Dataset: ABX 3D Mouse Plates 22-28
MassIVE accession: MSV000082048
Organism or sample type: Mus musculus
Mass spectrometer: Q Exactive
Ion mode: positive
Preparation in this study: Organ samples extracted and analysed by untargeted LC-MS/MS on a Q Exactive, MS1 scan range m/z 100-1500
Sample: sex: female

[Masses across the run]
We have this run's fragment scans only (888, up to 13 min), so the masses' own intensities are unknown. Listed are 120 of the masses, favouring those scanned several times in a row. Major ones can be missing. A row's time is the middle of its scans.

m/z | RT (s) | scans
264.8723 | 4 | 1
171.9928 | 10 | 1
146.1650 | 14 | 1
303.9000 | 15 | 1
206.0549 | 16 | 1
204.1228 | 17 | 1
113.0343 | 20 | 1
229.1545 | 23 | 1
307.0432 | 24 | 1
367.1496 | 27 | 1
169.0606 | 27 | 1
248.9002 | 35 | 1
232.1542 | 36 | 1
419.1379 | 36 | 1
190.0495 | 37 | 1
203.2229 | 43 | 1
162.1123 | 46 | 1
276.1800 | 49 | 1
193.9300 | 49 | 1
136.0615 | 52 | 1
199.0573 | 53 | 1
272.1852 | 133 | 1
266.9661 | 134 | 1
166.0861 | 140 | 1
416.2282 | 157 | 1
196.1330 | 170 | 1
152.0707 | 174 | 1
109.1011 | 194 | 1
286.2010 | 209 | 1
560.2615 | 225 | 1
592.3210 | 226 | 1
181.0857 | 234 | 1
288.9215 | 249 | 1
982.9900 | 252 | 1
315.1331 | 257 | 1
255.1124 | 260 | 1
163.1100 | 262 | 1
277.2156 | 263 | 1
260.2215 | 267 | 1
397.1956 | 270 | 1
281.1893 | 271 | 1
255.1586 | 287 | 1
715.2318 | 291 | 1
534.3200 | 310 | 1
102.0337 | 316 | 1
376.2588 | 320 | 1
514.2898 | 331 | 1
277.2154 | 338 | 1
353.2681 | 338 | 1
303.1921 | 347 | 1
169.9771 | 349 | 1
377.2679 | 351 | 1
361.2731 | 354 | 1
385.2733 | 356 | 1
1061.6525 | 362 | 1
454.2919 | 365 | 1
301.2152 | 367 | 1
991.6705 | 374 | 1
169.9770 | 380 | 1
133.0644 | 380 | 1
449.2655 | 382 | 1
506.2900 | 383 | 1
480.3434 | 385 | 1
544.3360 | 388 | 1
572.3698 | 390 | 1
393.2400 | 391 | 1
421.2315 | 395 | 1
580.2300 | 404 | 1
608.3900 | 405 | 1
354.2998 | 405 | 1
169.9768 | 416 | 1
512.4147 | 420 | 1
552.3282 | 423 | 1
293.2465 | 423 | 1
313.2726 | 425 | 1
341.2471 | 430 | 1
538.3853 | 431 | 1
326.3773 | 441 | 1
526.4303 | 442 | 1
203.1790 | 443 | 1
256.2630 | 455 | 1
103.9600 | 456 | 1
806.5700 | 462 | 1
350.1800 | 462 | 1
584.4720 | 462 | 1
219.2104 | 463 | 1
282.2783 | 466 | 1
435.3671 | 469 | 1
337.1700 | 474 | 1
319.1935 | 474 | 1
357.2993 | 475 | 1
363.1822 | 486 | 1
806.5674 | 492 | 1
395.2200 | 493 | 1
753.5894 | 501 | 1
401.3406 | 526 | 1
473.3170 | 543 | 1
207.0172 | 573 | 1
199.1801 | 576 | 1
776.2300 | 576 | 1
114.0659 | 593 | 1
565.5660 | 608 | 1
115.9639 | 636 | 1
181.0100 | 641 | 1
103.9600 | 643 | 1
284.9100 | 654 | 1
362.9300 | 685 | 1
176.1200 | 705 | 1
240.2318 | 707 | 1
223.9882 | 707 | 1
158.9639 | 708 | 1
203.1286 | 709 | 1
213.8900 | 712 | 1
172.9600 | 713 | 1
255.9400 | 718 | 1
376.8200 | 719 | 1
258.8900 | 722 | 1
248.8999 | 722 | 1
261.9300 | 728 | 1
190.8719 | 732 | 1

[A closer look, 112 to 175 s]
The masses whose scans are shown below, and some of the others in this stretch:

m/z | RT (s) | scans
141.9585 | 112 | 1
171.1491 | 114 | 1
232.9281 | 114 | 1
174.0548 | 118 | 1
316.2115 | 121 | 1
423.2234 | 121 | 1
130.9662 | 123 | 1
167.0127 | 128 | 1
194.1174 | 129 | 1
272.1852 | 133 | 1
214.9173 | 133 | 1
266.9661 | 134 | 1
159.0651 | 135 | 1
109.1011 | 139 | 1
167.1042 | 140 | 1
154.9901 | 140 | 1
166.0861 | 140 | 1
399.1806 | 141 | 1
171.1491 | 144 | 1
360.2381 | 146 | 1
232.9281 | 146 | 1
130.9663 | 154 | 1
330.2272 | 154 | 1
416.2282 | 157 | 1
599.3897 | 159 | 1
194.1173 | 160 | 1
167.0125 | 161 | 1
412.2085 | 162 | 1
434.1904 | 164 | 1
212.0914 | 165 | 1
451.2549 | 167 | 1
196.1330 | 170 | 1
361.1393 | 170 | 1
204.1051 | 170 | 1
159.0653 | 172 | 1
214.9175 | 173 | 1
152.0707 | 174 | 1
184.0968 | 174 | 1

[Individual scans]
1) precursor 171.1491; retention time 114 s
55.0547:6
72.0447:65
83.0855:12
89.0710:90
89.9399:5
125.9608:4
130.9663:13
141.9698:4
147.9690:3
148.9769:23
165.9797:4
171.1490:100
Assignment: Ion C9H19N2O+, likely [M+H]+ of C9H18N2O; structure open. (p = 0.89).
Peak assignments:
- 171.1490: C9H19N2O+ precursor
- 89.0710: C3H9N2O+ (loss of C6H10)
- 83.0855: C6H11+ (loss of C3H8N2O)
- 72.0447: C3H6NO+ (loss of C6H13N)
- 55.0547: C4H7+
Ranked candidates for C9H18N2O [M+H]+:
- 3-Cyclohexyl-1,1-dimethylurea, CN(C)C(=O)NC1CCCCC1: 0.14
- something else: 0.86

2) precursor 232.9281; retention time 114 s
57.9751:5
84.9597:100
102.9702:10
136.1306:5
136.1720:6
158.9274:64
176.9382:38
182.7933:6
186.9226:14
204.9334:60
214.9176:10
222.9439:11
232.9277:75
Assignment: Likely inorganic or metal-containing ion. (p = 0.80)

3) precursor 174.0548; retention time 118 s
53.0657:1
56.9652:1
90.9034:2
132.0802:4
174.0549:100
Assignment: Ion formula probably C10H8NO2+.

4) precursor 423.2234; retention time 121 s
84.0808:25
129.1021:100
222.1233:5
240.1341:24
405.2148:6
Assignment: Likely Glu-Lys-Phe, NCCCCC(NC(=O)C(N)CCC(=O)O)C(=O)NC(Cc1ccccc1)C(=O)O or a close isomer (C20H30N4O6, [M+H]+). (p = 0.74). Class: Polypeptides.
Peak assignments:
- 240.1341: C11H18N3O3+
- 222.1233: C11H16N3O2+
- 129.1021: C6H13N2O+
- 84.0808: C5H10N+

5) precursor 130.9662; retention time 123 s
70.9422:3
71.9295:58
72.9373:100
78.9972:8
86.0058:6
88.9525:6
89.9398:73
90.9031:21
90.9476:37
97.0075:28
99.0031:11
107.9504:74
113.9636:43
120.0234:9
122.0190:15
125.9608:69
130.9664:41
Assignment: Likely iron adduct ion: FeC2H5NO2+. (p = 0.97)

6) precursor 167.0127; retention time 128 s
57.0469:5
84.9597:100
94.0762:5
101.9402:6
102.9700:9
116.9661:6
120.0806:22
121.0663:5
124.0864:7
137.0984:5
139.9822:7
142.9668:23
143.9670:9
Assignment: Likely calcium adduct ion: CaC5H7N2O2+. (p = 0.86)

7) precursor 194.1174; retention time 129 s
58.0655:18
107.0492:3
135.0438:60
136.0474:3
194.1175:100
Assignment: [M]+ of C11H16NO2; best candidate, uncertain: (4-carboxyphenyl)methyl-trimethylazanium, C[N+](C)(C)Cc1ccc(C(=O)O)cc1. (p = 0.58).
Peak assignments:
- 194.1175: C11H16NO2+ precursor
- 135.0438: C8H7O2+ (loss of C3H9N)
- 107.0492: C7H7O+ (loss of C4H9NO)
- 58.0655: C3H8N+
Ranked candidates for C11H16NO2 [M]+:
- (4-carboxyphenyl)methyl-trimethylazanium, C[N+](C)(C)Cc1ccc(C(=O)O)cc1: 0.58
- (3-carboxyphenyl)methyl-trimethylazanium, C[N+](C)(C)Cc1cccc(C(=O)O)c1: 0.06
- something else: 0.36

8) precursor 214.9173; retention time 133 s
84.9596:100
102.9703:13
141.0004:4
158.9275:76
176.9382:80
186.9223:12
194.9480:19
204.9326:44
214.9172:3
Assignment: Likely inorganic or metal-containing ion. (p = 0.80)

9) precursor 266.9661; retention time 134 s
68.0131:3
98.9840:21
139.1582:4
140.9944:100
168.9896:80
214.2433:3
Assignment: Likely 2,3-Bisphosphoglyceric acid, O=C(O)C(COP(=O)(O)O)OP(=O)(O)O (C3H8O10P2, [M+H]+). (p = 0.76). Class: Organic phosphonic acids and derivatives.
Peak assignments:
- 168.9896: C3H6O6P+ (loss of H3PO4)
- 140.9944: C2H6O5P+
- 98.9840: H4O4P+
Ranked candidates for C3H8O10P2 [M+H]+:
- 2,3-Bisphosphoglyceric acid, O=C(O)C(COP(=O)(O)O)OP(=O)(O)O: 0.76
- 1,3-Bisphosphoglyceric acid, O=C(OP(=O)(O)O)C(O)COP(=O)(O)O: 0.09
- (1,2-dihydroxy-3-oxo-3-phosphonooxypropyl)phosphonic acid, O=C(OP(=O)(O)O)C(O)C(O)P(=O)(O)O: 0.03
- something else: 0.12

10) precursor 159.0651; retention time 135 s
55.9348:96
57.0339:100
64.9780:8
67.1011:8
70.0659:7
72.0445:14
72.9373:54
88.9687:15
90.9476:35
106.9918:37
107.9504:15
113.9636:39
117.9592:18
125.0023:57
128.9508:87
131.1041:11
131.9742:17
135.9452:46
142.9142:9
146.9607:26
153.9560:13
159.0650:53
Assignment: Ion formula probably C7H11O4+. This scan alone may not settle the call. Much of the strong signal is not assigned to this ion.

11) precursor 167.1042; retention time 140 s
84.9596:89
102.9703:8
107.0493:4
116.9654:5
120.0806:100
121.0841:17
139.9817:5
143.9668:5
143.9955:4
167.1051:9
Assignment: Likely inorganic or metal-containing ion. This scan alone may not settle the call. (p = 0.78)

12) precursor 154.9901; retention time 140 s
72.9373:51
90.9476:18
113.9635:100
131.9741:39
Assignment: Likely inorganic or metal-containing ion. (p = 0.80)

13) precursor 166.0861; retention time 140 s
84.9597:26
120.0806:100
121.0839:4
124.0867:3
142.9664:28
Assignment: Likely Phenylalanine, NC(Cc1ccccc1)C(=O)O (C9H11NO2, [M+H]+). This scan alone may not settle the call. (p = 0.80).
Peak assignments:
- 120.0806: C8H10N+ phenylalanine immonium
Ranked candidates for C9H11NO2 [M+H]+:
- Phenylalanine, NC(Cc1ccccc1)C(=O)O: 0.80
- something else: 0.20

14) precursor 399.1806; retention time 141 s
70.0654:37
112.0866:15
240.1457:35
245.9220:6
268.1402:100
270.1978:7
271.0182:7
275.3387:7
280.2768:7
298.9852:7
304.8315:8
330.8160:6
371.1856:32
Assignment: Mass differences fit CO to 371.1856. Fragments with one fitting formula: 112.0866 C5H10N3+, 70.0654 C4H8N+. Possible markers: 70.0654 (proline immonium). Formula: undetermined. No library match.

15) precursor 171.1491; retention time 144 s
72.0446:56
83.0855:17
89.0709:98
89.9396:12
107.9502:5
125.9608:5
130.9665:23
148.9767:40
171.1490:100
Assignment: [M+H]+ of C9H18N2O; best candidate, uncertain: 3-Cyclohexyl-1,1-dimethylurea, CN(C)C(=O)NC1CCCCC1. (p = 0.59).
Peak assignments:
- 171.1490: C9H19N2O+ precursor
- 89.0709: C3H9N2O+ (loss of C6H10)
- 83.0855: C6H11+ (loss of C3H8N2O)
- 72.0446: C3H6NO+ (loss of C6H13N)
Ranked candidates for C9H18N2O [M+H]+:
- 3-Cyclohexyl-1,1-dimethylurea, CN(C)C(=O)NC1CCCCC1: 0.59
- something else: 0.41

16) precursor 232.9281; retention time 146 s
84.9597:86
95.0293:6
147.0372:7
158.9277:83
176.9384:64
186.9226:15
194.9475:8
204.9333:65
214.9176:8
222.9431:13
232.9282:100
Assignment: Likely inorganic or metal-containing ion. (p = 0.80)

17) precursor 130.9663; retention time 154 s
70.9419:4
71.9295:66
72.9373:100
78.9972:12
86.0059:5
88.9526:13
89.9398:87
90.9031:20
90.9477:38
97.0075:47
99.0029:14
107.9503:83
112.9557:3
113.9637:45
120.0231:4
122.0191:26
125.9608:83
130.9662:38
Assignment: Likely iron adduct ion: FeC2H5NO2+. (p = 0.97)

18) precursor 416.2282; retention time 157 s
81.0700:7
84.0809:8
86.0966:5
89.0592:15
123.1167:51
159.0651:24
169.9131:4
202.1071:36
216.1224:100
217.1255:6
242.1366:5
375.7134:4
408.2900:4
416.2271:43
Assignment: Ion C20H34NO8+, likely [M+H]+ of C20H33NO8; structure open. (p = 0.78).
Peak assignments:
- 416.2271: C20H34NO8+ precursor
- 216.1224: C10H18NO4+
- 202.1071: C9H16NO4+
- 159.0651: C7H11O4+
- 123.1167: C9H15+
- 89.0592: C4H9O2+
- 86.0966: C5H12N+
- 84.0809: C5H10N+
- 81.0700: C6H9+
Ranked candidates for C20H33NO8 [M+H]+:
- COC(=O)CCC(=O)OCCN1C(C)(C)CC(OC(=O)CCC(=O)O)CC1(C)C (in silico): 0.13
- something else: 0.87

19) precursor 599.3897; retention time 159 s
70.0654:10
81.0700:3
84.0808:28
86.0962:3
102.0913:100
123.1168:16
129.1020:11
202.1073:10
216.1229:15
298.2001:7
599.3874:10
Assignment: Fragments with one fitting formula: 129.1020 C6H13N2O+, 123.1168 C9H15+, 102.0913 C5H12NO+, 84.0808 C5H10N+, 70.0654 C4H8N+. Possible markers: 84.0808 (lysine or pipecolate immonium). Tentative formulas, best first: C31H55N2O9+, score 0.33. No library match.

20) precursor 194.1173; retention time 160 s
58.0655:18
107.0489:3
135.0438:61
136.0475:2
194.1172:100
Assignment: [M]+ of C11H16NO2; best candidate, uncertain: (4-carboxyphenyl)methyl-trimethylazanium, C[N+](C)(C)Cc1ccc(C(=O)O)cc1. (p = 0.58).
Peak assignments:
- 194.1172: C11H16NO2+ precursor
- 135.0438: C8H7O2+ (loss of C3H9N)
- 107.0489: C7H7O+ (loss of C4H9NO)
- 58.0655: C3H8N+
Ranked candidates for C11H16NO2 [M]+:
- (4-carboxyphenyl)methyl-trimethylazanium, C[N+](C)(C)Cc1ccc(C(=O)O)cc1: 0.58
- (3-carboxyphenyl)methyl-trimethylazanium, C[N+](C)(C)Cc1cccc(C(=O)O)c1: 0.06
- something else: 0.36

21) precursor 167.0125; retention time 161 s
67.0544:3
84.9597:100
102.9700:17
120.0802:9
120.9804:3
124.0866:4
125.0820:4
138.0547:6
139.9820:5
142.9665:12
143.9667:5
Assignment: Likely calcium adduct ion: CaC5H7N2O2+. (p = 0.86)

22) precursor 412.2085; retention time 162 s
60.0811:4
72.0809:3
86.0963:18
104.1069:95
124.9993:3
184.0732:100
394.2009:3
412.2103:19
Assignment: A weak lead: LPC 9:1;O, C17H34NO8P, [M+H]+. (p = 0.75).
Peak assignments:
- 412.2103: C17H35NO8P+ precursor
- 184.0732: C5H15NO4P+
- 104.1069: C5H14NO+
- 86.0963: C5H12N+
- 60.0811: C3H10N+

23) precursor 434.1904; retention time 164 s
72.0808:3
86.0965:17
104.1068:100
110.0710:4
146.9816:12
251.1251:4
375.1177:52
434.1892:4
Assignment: Comes out with scan 22, and the two masses fit one molecule, C17H34NO8P, as [M+H]+ there and [M+Na]+ here. A weak lead: LPC 9:1;O, C17H34NO8P, [M+Na]+. (p = 0.50).
Peak assignments:
- 434.1892: C17H34NNaO8P+ precursor
- 375.1177: C14H25NaO8P+ (loss of C3H9N)
- 146.9816: C2H5NaO4P+
- 104.1068: C5H14NO+
- 86.0965: C5H12N+

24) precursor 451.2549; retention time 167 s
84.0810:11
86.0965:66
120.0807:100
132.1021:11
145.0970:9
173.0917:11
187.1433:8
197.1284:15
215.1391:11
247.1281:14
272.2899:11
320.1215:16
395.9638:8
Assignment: Fragments with one fitting formula: 173.0917 C7H13N2O3+, 145.0970 C6H13N2O2+, 132.1021 C6H14NO2+, 120.0807 C8H10N+, 86.0965 C5H12N+, 84.0810 C5H10N+. Possible markers: 120.0807 (phenylalanine immonium), 86.0965 (leucine or isoleucine immonium). Formula: undetermined. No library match.

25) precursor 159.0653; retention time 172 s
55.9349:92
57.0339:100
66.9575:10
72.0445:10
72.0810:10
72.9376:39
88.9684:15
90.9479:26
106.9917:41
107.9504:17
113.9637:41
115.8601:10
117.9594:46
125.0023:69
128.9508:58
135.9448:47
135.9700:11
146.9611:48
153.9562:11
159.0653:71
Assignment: Ion formula probably C7H11O4+. Much of the strong signal is not assigned to this ion.

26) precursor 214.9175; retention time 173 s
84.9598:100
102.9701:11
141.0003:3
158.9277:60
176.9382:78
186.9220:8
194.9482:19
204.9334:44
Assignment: Likely inorganic or metal-containing ion. (p = 0.80)

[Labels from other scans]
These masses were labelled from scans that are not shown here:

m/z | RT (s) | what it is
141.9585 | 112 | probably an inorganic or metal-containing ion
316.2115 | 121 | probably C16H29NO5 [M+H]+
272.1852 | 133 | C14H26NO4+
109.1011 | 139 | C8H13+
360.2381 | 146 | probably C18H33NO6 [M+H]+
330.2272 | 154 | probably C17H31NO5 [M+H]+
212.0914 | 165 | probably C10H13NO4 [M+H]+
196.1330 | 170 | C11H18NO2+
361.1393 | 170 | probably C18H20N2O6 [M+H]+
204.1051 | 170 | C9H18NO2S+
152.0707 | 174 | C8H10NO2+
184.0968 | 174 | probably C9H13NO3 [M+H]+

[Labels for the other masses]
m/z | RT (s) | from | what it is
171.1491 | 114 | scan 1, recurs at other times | probably C9H18N2O [M+H]+ (perhaps background, or a peak's tail)
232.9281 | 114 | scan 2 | probably an inorganic or metal-containing ion
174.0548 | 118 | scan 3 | tentatively C10H8NO2+
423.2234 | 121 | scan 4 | likely Glu-Lys-Phe or an isomer, C20H30N4O6 [M+H]+
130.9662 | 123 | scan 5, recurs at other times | probably an iron adduct ion (perhaps background, or a peak's tail)
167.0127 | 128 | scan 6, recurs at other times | probably a calcium adduct ion (perhaps background, or a peak's tail)
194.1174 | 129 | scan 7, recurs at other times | tentatively (4-carboxyphenyl)methyl-trimethylazanium, C11H16NO2 [M]+, usually a lab contaminant (perhaps background, or a peak's tail)
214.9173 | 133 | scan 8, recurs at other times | probably an inorganic or metal-containing ion (perhaps background, or a peak's tail)
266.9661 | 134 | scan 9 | likely 2,3-Bisphosphoglyceric acid, C3H8O10P2 [M+H]+
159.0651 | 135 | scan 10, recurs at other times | tentatively C7H11O4+ (the spectrum may be mixed) (perhaps background, or a peak's tail)
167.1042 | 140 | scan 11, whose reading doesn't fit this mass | unknown
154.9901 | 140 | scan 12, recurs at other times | probably an inorganic or metal-containing ion (perhaps background, or a peak's tail)
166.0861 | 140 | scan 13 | likely Phenylalanine, C9H11NO2 [M+H]+
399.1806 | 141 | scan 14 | unknown
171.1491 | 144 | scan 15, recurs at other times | tentatively 3-Cyclohexyl-1,1-dimethylurea, C9H18N2O [M+H]+ (perhaps background, or a peak's tail)
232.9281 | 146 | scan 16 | probably an inorganic or metal-containing ion
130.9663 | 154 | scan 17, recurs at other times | probably an iron adduct ion (perhaps background, or a peak's tail)
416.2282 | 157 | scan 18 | probably C20H33NO8 [M+H]+
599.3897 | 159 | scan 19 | unknown
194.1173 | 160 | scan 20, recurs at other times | tentatively (4-carboxyphenyl)methyl-trimethylazanium, C11H16NO2 [M]+, usually a lab contaminant (perhaps background, or a peak's tail)
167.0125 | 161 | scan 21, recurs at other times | probably a calcium adduct ion (perhaps background, or a peak's tail)
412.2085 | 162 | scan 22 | tentatively LPC 9:1;O, C17H34NO8P [M+H]+
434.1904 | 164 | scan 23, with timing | probably [M+Na]+ of the molecule that gives 412.2085 (tentatively LPC 9:1;O)
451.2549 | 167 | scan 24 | unknown
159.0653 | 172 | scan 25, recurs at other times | tentatively C7H11O4+ (the spectrum may be mixed) (perhaps background, or a peak's tail)
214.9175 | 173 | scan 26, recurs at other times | probably an inorganic or metal-containing ion (perhaps background, or a peak's tail)

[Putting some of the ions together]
- At 162 s, 2 masses probably come from one molecule, tentatively LPC 9:1;O (C17H34NO8P): 412.2085 [M+H]+ and 434.1904 [M+Na]+.